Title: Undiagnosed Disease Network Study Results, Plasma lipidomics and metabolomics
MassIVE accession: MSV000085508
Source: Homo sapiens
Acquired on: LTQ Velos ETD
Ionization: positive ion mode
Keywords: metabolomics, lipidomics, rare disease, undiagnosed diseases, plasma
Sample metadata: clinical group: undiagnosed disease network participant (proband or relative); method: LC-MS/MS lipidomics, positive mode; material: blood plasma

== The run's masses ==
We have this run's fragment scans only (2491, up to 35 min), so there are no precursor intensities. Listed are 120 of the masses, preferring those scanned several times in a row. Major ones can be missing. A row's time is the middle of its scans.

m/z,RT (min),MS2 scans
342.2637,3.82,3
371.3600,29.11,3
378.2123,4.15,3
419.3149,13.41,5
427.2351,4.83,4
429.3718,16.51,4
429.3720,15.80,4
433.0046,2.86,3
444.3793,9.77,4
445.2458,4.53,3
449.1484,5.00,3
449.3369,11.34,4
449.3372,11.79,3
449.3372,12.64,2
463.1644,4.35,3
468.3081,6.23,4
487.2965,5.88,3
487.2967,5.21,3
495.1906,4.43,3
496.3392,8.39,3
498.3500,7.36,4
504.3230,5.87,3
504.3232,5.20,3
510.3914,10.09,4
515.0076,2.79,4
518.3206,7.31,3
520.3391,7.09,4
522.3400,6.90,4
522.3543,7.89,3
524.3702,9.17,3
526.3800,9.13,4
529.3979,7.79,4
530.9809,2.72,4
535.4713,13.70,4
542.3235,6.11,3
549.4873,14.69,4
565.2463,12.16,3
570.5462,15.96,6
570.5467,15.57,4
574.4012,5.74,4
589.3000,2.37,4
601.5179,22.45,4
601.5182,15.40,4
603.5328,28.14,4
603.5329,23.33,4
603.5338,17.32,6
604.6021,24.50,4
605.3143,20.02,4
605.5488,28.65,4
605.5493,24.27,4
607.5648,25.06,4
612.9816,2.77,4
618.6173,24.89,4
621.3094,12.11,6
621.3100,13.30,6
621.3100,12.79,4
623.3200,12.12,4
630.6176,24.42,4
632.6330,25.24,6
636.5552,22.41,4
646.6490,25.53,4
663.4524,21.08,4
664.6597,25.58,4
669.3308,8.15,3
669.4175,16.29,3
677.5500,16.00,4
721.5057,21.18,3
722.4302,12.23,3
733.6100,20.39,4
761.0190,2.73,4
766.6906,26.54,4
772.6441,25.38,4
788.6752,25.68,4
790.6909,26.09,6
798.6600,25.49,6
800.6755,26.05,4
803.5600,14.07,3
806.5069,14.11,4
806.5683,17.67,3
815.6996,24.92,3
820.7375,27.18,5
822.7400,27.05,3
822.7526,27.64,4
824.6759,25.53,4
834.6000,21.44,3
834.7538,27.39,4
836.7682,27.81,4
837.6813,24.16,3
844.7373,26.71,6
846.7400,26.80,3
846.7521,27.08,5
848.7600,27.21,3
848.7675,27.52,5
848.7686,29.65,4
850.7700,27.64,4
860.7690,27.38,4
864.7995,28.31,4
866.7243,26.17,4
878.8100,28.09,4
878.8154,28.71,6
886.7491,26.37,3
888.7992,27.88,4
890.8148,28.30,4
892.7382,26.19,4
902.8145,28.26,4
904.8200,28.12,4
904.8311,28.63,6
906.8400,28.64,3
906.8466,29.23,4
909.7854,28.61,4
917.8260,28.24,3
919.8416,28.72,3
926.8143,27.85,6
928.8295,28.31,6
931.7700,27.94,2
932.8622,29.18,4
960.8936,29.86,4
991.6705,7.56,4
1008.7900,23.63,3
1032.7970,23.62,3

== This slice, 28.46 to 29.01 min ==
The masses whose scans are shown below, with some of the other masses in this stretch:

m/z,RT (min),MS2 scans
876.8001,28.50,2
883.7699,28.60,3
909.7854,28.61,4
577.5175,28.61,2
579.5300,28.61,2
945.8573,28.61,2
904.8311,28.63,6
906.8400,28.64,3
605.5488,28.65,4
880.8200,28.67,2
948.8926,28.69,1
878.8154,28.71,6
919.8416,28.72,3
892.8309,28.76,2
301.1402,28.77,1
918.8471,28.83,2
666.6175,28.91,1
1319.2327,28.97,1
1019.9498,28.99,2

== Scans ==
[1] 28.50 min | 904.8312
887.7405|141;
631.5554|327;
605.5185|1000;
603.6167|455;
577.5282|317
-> Best ion formula, uncertain: C57H110NO6+.

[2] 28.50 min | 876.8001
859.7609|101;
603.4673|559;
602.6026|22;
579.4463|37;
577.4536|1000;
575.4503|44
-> Ion formula C55H106NO6+; adduct and structure open. This scan alone may not settle the call. Some main peaks are unassigned, so the spectrum may be mixed.

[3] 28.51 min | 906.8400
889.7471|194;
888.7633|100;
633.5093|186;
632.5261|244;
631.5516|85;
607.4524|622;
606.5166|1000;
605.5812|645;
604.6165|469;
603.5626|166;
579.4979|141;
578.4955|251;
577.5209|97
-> Best ion formula, uncertain: C57H110NO6+. The selected precursor is its M+2 isotope peak.

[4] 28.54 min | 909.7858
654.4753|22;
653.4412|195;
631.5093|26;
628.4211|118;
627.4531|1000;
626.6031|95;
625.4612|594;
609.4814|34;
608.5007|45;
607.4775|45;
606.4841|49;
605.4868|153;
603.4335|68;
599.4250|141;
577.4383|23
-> Ion formula C57H106NaO6+; adduct and structure open. This scan alone may not settle the call. Some main peaks are unassigned, so the spectrum may be mixed.

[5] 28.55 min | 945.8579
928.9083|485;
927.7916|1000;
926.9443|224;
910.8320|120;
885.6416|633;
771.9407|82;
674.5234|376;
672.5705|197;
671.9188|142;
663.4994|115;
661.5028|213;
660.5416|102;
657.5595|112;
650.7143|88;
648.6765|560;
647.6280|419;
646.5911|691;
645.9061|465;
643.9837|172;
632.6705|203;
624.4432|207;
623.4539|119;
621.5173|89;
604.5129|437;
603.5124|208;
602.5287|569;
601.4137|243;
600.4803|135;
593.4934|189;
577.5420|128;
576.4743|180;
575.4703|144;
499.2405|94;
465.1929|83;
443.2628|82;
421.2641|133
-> Best ion formula, uncertain: C59H113N2O6+. This ion alone may not settle the call.

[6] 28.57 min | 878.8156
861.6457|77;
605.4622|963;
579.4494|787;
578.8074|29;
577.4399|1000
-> Best ion formula, uncertain: C55H108NO6+. Some main peaks are unassigned, so the spectrum may be mixed.

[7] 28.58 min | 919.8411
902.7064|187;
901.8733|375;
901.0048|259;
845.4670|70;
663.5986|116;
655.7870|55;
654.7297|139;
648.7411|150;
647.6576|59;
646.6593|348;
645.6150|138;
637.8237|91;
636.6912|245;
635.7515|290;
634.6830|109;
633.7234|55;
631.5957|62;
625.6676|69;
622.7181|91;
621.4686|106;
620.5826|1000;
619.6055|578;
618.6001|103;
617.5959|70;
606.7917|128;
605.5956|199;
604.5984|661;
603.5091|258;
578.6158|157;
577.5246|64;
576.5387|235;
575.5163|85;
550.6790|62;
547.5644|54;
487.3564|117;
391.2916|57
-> Best ion formula, uncertain: C57H111N2O6+. This ion alone may not settle the call.

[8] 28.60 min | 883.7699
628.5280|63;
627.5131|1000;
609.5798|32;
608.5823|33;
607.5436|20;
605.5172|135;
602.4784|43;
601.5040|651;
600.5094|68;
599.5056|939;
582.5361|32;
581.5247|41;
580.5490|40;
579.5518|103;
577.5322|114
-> Best ion formula, uncertain: C55H104NaO6+. This scan alone may not settle the call.

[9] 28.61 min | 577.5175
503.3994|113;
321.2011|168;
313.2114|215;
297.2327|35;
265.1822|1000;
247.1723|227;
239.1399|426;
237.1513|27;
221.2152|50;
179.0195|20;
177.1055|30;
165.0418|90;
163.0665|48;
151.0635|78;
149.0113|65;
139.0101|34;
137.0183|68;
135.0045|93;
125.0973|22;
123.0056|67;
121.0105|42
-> Ion formula C37H69O4+; adduct and structure open. This scan alone may not settle the call.

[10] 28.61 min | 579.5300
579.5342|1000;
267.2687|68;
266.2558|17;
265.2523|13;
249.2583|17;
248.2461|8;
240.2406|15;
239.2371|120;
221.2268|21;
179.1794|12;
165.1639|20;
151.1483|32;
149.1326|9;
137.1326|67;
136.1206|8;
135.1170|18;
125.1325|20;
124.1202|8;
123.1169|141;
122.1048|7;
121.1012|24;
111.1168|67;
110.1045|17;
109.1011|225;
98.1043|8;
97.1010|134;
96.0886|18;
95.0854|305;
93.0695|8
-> Best ion formula, uncertain: C37H71O4+.
Annotated peaks:
95.0854 C7H11+
97.1010 C7H13+
109.1011 C8H13+
111.1168 C8H15+
121.1012 C9H13+
123.1169 C9H15+
125.1325 C9H17+
135.1170 C10H15+
137.1326 C10H17+
151.1483 C11H19+
165.1639 C12H21+
221.2268 C16H29+
239.2371 C16H31O+
249.2583 C18H33+
265.2523 C18H33O+
267.2687 C18H35O+
579.5342 C37H71O4+ (precursor)

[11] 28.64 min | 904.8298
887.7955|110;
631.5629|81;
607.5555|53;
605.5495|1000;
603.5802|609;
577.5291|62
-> Best ion formula, uncertain: C57H110NO6+.
Annotated peaks:
605.5495 C39H73O4+

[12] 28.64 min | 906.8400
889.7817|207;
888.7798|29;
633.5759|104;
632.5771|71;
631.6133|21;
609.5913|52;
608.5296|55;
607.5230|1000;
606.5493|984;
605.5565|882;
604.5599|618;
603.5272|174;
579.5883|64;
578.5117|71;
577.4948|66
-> Best ion formula, uncertain: C57H110NO6+. The selected precursor is its M+2 isotope peak.

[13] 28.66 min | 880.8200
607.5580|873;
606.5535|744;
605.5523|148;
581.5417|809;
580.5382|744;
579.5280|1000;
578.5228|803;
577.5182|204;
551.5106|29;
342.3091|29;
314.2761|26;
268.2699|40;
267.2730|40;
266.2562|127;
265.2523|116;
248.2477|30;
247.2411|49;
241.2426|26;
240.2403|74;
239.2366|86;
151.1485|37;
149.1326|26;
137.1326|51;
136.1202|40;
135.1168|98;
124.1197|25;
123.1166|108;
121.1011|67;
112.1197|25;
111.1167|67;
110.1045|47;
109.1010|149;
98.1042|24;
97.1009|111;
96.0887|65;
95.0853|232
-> Best ion formula, uncertain: C55H108NO6+. The selected precursor is its M+2 isotope peak.

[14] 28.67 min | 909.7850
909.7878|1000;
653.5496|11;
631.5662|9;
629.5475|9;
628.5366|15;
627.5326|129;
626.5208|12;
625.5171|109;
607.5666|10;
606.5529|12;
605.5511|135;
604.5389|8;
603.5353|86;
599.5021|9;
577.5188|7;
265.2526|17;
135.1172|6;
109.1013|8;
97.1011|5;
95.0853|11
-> Likely formula C57H106O6 ([M+Na]+, ion C57H106NaO6+). Confidence 0.95. Likely class: Glycerolipids.
Annotated peaks:
95.0853 C7H11+
97.1011 C7H13+
109.1013 C8H13+
135.1172 C10H15+
265.2526 C18H33O+
603.5353 C39H71O4+
605.5511 C39H73O4+
607.5666 C39H75O4+
625.5171 C39H70NaO4+
629.5475 C39H74NaO4+
653.5496 C41H74NaO4+
909.7878 C57H106NaO6+ (precursor)

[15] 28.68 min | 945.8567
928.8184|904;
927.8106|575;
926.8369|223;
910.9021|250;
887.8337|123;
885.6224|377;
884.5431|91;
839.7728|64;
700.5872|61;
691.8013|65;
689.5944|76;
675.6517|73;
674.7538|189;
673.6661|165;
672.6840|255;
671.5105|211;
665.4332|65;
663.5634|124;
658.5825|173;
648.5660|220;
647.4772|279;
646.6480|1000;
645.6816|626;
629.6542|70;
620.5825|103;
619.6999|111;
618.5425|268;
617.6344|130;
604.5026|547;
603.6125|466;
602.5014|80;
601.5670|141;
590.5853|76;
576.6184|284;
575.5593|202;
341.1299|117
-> Best ion formula, uncertain: C59H113N2O6+. This ion alone may not settle the call.

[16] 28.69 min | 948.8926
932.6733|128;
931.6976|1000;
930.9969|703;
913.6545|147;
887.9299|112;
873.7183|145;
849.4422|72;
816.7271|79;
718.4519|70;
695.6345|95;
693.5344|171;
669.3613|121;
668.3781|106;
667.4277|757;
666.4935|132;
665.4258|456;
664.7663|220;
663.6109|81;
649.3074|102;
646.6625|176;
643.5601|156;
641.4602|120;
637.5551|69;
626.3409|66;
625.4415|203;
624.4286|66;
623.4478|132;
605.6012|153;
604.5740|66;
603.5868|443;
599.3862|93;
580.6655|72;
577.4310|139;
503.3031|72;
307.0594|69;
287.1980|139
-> Best ion formula, uncertain: C60H118NO6+. Some main peaks are unassigned, so the spectrum may be mixed.

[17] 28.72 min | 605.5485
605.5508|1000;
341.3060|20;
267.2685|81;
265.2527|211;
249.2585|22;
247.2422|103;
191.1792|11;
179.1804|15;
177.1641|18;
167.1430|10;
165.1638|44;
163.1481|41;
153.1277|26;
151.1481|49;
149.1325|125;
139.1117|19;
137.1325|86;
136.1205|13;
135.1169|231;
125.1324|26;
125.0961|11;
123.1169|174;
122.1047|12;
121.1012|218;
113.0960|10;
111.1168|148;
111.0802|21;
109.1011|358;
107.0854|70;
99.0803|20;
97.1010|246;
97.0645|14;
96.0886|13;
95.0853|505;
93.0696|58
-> Ion formula C39H73O4+; adduct and structure open. Confidence 0.96. Likely class: Glycerolipids.
Annotated peaks:
93.0696 C7H9+
95.0853 C7H11+
97.1010 C7H13+
107.0854 C8H11+
109.1011 C8H13+
111.0802 C7H11O+
111.1168 C8H15+
121.1012 C9H13+
123.1169 C9H15+
125.1324 C9H17+
135.1169 C10H15+
137.1325 C10H17+
149.1325 C11H17+
151.1481 C11H19+
153.1277 C10H17O+
163.1481 C12H19+
165.1638 C12H21+
247.2422 C18H31+
249.2585 C18H33+
265.2527 C18H33O+
267.2685 C18H35O+
605.5508 C39H73O4+ (precursor)

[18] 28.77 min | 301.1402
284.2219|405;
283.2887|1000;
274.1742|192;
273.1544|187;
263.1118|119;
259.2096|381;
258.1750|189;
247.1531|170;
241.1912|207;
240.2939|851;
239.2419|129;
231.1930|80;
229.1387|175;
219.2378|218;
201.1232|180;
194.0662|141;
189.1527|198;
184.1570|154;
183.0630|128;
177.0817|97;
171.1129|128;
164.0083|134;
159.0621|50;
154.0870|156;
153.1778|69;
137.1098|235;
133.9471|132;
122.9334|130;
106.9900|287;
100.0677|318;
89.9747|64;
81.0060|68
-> Best ion formula, uncertain: C16H22NaO4+. This scan alone may not settle the call.

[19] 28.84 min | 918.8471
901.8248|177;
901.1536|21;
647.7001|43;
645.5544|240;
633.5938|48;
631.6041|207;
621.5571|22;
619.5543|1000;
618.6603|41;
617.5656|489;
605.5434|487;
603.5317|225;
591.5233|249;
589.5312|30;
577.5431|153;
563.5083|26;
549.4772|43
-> Ion formula C58H112NO6+; adduct and structure open. Confidence 1.00. Likely class: Glycerolipids.
Annotated peaks:
591.5233 C37H69NO4+•
619.5543 C39H73NO4+•
631.6041 C42H79O3+
901.8248 C58H109O6+ loss of NH3

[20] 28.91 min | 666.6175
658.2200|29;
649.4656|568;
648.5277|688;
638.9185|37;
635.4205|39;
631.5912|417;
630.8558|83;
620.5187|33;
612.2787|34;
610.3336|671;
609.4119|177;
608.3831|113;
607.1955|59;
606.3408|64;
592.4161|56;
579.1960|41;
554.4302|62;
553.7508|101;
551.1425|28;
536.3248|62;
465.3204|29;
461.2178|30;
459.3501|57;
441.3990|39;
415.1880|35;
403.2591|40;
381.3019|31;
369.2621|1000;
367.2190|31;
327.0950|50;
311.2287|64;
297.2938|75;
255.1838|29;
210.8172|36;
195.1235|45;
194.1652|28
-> Best ion formula, uncertain: C45H80NO2+. This scan alone may not settle the call. Some main peaks are unassigned, so the spectrum may be mixed.

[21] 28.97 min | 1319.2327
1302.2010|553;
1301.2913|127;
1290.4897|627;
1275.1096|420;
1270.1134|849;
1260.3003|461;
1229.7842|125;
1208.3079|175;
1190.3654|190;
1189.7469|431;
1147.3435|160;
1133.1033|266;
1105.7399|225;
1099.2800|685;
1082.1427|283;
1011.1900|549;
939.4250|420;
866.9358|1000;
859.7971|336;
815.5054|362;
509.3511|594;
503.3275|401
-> Ion formula C90H160NO4+; adduct and structure open. This ion alone may not settle the call. Some main peaks are unassigned, so the spectrum may be mixed.

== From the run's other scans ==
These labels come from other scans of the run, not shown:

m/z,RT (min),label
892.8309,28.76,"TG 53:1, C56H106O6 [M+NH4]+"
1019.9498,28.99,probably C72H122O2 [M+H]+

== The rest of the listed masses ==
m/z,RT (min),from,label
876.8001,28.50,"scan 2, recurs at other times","probably C55H106NO6+ (the spectrum may be mixed) (perhaps background, or a peak's tail)"
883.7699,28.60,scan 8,tentatively C55H104NaO6+
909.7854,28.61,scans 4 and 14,probably C57H106O6 [M+Na]+
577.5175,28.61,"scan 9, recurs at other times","probably C37H69O4+ (perhaps background, or a peak's tail)"
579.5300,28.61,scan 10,tentatively C37H71O4+
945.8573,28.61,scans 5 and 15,tentatively C59H113N2O6+
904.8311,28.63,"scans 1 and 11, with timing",probably [M+NH4]+ of the molecule that gives 909.7854 (C57H106O6)
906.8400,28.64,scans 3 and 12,perhaps an isotope peak of C57H110NO6+
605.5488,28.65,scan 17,C39H73O4+
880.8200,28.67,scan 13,perhaps an isotope peak of C55H108NO6+
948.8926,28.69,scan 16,tentatively C60H118NO6+ (the spectrum may be mixed)
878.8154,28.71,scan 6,tentatively C55H108NO6+ (the spectrum may be mixed)
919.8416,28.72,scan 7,tentatively C57H111N2O6+
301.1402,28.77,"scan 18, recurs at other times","tentatively C16H22NaO4+ (perhaps background, or a peak's tail)"
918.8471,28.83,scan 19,C58H112NO6+
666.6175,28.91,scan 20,tentatively C45H80NO2+ (the spectrum may be mixed)
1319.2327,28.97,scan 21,probably C90H160NO4+ (the spectrum may be mixed)

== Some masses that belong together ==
- At 28.61 min, 2 masses probably come from one molecule, C57H106O6: 909.7854 [M+Na]+ and 904.8311 [M+NH4]+.